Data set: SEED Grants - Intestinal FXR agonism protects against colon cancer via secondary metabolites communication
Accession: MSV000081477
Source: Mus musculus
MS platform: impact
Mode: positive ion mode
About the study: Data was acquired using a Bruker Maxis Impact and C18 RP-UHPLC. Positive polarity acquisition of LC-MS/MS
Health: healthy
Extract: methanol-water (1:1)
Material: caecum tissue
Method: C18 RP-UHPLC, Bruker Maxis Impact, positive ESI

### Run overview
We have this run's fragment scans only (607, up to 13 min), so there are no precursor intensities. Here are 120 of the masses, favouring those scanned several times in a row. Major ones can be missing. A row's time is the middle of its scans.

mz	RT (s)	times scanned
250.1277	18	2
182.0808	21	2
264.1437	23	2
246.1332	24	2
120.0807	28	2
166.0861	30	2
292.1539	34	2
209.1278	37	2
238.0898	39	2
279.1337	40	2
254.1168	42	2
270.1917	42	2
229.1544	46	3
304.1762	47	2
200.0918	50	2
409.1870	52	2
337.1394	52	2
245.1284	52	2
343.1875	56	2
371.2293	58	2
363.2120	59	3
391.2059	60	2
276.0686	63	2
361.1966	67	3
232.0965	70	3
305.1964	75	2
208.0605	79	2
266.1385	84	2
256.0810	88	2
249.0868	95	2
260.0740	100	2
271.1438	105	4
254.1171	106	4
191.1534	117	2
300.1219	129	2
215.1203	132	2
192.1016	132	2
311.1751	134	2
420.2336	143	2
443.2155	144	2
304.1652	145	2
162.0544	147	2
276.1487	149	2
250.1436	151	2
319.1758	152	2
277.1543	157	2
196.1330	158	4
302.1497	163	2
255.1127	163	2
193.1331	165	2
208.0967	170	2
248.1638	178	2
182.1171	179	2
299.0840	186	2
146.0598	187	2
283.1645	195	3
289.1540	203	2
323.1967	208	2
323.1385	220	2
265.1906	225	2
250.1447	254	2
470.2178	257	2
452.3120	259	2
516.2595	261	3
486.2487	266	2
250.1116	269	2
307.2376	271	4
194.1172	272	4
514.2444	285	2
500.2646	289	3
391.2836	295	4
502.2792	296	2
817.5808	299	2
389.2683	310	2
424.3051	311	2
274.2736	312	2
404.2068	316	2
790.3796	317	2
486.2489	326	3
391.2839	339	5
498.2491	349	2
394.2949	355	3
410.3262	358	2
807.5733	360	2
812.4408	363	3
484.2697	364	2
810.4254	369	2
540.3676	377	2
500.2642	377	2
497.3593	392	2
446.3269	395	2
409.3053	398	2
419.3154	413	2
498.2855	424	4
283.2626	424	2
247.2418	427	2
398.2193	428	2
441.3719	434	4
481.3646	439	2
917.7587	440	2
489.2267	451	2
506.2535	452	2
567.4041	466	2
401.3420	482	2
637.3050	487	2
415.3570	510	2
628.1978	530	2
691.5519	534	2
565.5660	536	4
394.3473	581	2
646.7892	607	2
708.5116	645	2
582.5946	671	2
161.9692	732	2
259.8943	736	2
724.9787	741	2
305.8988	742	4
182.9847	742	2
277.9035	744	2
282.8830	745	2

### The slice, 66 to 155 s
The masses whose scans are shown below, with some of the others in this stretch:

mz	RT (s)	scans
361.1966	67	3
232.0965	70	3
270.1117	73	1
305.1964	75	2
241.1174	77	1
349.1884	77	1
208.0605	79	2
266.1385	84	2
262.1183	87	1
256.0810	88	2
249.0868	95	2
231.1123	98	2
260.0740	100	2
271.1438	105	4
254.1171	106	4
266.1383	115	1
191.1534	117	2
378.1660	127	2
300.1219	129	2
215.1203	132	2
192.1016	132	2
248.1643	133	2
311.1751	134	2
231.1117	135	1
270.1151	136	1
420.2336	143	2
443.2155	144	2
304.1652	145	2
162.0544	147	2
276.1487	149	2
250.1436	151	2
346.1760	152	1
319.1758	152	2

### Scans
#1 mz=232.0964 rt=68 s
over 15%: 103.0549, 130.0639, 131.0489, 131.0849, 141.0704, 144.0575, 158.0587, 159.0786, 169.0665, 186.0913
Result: Ion formula probably C13H14NO3+.

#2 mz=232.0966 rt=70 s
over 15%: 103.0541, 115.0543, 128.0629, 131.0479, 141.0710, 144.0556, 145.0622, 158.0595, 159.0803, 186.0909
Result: Ion formula probably C13H14NO3+.
Structure candidates for C13H13NO3 [M+H]+, most likely first:
  O=C(O)C1=NCCCC1=Cc1ccc(O)cc1 (6%)
  O=C1OC(c2ccc(O)cc2)C2=C1NCCC2 (4%)
  not listed (90%)

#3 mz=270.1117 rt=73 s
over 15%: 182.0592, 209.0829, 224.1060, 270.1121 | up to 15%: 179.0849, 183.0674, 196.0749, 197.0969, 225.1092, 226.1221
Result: C16H16NO3+; most likely C16H15NO3 as [M+H]+. No structure assigned.

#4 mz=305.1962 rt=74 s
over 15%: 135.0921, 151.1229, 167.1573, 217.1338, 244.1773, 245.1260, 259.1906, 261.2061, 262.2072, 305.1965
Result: Losses from the precursor: CO2 to 261.2061, CH2O2 to 259.1906. Low-mass fragments fit 151.1229 C9H15N2+, 135.0921 C8H11N2+.

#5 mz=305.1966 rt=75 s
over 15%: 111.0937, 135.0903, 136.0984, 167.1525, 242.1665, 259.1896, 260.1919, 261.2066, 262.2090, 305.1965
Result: Ion formula probably C16H25N4O2+.

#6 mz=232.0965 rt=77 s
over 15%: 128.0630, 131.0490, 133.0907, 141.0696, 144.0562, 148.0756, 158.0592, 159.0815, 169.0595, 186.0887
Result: Fragment formulas: 158.0592 C10H8NO+, 148.0756 C9H10NO+. Ion formula probably C13H14NO3+.

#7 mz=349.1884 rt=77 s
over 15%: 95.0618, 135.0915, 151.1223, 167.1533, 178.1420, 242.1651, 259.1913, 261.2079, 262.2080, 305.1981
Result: Losses from the precursor: CO2 to 305.1981. Low-mass fragments fit 151.1223 C9H15N2+, 135.0915 C8H11N2+.

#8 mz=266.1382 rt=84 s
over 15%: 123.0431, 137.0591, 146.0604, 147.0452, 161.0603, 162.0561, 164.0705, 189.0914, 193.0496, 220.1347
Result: Composition C14H20NO4+; not identified further.

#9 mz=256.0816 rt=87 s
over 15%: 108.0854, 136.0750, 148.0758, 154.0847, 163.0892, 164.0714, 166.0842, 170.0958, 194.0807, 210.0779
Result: No confident match or formula.

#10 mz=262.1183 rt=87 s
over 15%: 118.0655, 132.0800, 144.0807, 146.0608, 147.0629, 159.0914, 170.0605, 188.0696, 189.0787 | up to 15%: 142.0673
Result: Tentatively Glycyl-tryptophan, NCC(=O)NC(Cc1c[nH]c2ccccc12)C(=O)O or a related isomer (C13H15N3O3, [M+H]+). Class: Carboxylic acids and derivatives.

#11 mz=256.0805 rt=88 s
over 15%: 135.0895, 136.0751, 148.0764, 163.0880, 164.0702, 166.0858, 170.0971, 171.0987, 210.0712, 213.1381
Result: Unassigned.

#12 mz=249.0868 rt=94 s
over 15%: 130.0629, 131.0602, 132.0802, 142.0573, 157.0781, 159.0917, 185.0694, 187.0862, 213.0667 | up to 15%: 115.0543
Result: Peaks explained: 213.0667 C12H9N2O2+, 187.0862 C11H11N2O+, 159.0917 C10H11N2+, 132.0802 C9H10N+, 131.0602 C8H7N2+, 115.0543 C9H7+. C12H13N2O4+; most likely C12H12N2O4 as [M+H]+. No structure assigned.
Structure candidates for C12H12N2O4 [M+H]+, most likely first:
  Nc1cc(N)c(C=CC(=O)O)cc1C=CC(=O)O (10%)
  not listed (90%)

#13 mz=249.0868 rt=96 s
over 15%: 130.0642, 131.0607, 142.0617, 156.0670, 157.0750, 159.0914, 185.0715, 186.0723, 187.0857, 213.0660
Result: Fragment formulas: 187.0857 C11H11N2O+, 159.0914 C10H11N2+, 131.0607 C8H7N2+. C12H13N2O4+; most likely C12H12N2O4 as [M+H]+. No structure assigned.
Structure candidates for C12H12N2O4 [M+H]+, most likely first:
  Nc1cc(N)c(C=CC(=O)O)cc1C=CC(=O)O (10%)
  not listed (90%)

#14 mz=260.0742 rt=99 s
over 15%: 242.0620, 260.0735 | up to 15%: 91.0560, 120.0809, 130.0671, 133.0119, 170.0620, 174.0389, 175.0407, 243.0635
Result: Ion formula probably C14H14NO2S+. A better scan would help confirm this.

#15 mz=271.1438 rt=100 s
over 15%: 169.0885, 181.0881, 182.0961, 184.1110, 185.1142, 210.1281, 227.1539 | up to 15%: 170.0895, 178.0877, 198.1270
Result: Ion formula probably C16H19N2O2+. This ion alone may not settle the call.

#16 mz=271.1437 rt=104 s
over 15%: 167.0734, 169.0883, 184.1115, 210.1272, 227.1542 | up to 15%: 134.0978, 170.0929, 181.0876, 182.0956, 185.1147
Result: C16H19N2O2+; most likely C16H18N2O2 as [M+H]+. No structure assigned.

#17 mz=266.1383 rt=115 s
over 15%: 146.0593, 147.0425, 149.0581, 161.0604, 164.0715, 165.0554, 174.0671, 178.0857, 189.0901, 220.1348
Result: Ion formula probably C14H20NO4+. A better scan would help confirm this.

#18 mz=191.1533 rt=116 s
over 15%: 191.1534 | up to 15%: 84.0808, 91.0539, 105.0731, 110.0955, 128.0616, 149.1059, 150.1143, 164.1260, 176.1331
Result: Ion formula probably C12H19N2+. The call may need more than this one scan.

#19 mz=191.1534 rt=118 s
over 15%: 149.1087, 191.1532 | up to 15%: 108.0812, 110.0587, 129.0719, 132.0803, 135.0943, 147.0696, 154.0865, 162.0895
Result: Losses from the precursor: C3H9N to 132.0803. Low-mass fragments fit 132.0803 C9H10N+, 108.0812 C7H10N+.

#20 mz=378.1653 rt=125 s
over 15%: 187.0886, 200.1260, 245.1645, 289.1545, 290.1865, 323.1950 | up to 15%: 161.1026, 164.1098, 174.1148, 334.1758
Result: Candidate ion formulas, none certain: C14H30NNaO7P+ 0.23. Losses from the precursor: CO2 to 334.1758.

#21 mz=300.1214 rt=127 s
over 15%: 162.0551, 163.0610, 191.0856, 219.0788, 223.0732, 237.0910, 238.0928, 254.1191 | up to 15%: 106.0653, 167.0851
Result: Low-mass fragments fit 106.0653 C7H8N+.

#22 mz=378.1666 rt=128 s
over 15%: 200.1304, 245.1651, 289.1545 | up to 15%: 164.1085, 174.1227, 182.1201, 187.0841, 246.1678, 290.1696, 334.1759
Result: Candidate ion formulas, none certain: C18H24N3O6+ 0.09.

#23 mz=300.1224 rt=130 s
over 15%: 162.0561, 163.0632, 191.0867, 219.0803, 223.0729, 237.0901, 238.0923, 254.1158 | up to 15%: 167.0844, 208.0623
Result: Ion formula probably C17H18NO4+. The call may need more than this one scan.

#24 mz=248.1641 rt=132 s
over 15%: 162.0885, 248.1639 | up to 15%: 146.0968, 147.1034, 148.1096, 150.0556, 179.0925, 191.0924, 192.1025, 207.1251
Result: Composition C15H22NO2+; not identified further.

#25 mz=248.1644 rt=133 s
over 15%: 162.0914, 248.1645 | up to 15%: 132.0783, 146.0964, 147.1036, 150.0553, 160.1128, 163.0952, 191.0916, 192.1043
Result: Peaks explained: 162.0914 C10H12NO+, 160.1128 C11H14N+, 150.0553 C8H8NO2+, 146.0964 C10H12N+. Composition C15H22NO2+; not identified further.

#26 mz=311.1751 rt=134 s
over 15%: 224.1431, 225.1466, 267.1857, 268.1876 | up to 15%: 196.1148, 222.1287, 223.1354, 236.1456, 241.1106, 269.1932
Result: Assigned product ions: 267.1857 C18H23N2+, 224.1431 C16H18N+. Ion formula probably C19H23N2O2+.

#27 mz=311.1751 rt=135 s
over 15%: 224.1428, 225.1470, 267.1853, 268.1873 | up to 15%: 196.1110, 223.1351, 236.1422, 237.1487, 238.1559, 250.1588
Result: Peaks explained: 267.1853 C18H23N2+, 250.1588 C18H20N+, 224.1428 C16H18N+. Ion formula probably C19H23N2O2+.

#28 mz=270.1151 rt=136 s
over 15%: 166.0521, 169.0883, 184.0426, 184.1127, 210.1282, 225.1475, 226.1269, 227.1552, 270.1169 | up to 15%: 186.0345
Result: Unknown.

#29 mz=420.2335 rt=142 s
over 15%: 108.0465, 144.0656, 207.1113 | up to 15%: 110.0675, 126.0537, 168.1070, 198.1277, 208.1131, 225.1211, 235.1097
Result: Low-mass fragments fit 144.0656 C6H10NO3+.

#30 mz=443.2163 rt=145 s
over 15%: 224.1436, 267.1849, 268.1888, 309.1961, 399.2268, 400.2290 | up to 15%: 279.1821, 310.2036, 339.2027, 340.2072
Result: Losses from the precursor: CO2 to 399.2268, C6H8O6 to 267.1849.

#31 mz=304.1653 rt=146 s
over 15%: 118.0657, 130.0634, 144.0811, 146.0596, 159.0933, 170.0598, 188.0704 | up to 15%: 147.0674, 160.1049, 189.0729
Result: Tentatively Val-trp, CC(C)C(N)C(=O)NC(Cc1c[nH]c2ccccc12)C(=O)O or a related isomer (C16H21N3O3, [M+H]+). Class: Carboxylic acids and derivatives.

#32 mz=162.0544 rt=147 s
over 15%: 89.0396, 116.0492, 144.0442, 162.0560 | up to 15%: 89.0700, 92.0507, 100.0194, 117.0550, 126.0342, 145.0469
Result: C9H8NO2+; most likely C9H7NO2 as [M+H]+. No structure assigned. Class: Quinolines and derivatives. A better scan would help confirm this.
Structure candidates for C9H7NO2 [M+H]+, most likely first:
  2,8-Quinolinediol, O=c1ccc2cccc(O)c2[nH]1 (12%)
  quinoline-2,6-diol, Oc1ccc2nc(O)ccc2c1 (4%)
  Quinoline-4,8-diol, Oc1ccnc2c(O)cccc12 (4%)
  not listed (80%)

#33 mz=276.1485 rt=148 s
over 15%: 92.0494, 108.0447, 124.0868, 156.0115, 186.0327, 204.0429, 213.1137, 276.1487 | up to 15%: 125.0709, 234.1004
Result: Low-mass fragments fit 125.0709 C6H9N2O+, 124.0868 C6H10N3+, 92.0494 C6H6N+.

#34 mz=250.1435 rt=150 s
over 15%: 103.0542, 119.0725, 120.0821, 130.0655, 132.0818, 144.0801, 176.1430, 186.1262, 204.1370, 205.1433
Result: Peaks explained: 176.1430 C12H18N+, 144.0801 C10H10N+, 130.0655 C9H8N+, 103.0542 C8H7+. Composition C14H20NO3+; not identified further.

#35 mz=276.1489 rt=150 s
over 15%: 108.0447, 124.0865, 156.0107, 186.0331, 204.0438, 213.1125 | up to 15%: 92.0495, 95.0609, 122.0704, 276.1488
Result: Low-mass fragments fit 124.0865 C6H10N3+, 92.0495 C6H6N+.

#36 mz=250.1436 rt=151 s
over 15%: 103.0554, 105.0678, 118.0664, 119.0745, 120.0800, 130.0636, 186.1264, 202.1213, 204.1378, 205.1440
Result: Composition C14H20NO3+; not identified further.

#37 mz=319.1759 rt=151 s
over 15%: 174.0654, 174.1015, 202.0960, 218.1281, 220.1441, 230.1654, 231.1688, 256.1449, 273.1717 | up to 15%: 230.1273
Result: Ion formula probably C16H23N4O3+.

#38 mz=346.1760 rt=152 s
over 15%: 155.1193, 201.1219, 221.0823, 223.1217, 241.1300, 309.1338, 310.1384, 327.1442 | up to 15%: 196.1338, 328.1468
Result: No confident match or formula.

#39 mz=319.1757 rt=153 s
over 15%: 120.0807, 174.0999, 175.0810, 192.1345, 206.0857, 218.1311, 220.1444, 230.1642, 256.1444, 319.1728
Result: Ion formula probably C16H23N4O3+.

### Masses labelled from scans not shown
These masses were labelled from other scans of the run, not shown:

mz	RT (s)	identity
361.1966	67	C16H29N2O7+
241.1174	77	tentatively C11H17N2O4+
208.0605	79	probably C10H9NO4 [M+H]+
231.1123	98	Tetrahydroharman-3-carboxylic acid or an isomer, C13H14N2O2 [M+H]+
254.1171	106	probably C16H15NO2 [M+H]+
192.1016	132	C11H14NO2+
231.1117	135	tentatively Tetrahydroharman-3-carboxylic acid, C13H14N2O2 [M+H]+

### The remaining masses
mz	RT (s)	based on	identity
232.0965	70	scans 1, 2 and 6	tentatively C13H14NO3+
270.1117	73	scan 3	probably C16H15NO3 [M+H]+
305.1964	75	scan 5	tentatively C16H25N4O2+
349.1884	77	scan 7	no label
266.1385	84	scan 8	C14H20NO4+
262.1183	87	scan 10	tentatively Glycyl-tryptophan or an isomer, C13H15N3O3 [M+H]+
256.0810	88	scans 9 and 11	no label
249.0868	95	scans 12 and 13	probably C12H12N2O4 [M+H]+
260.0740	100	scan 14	tentatively C14H14NO2S+
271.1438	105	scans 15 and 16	probably C16H18N2O2 [M+H]+
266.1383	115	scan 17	tentatively C14H20NO4+
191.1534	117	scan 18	tentatively C12H19N2+
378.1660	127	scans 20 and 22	no label
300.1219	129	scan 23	tentatively C17H18NO4+
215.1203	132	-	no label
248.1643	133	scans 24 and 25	C15H22NO2+
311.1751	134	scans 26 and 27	tentatively C19H23N2O2+
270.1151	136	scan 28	no label
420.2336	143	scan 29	no label
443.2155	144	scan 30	no label
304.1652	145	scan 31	tentatively Val-trp or an isomer, C16H21N3O3 [M+H]+
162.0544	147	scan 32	probably C9H7NO2 [M+H]+
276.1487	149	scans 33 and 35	no label
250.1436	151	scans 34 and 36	probably C14H20NO3+
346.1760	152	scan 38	no label
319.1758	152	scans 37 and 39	tentatively C16H23N4O3+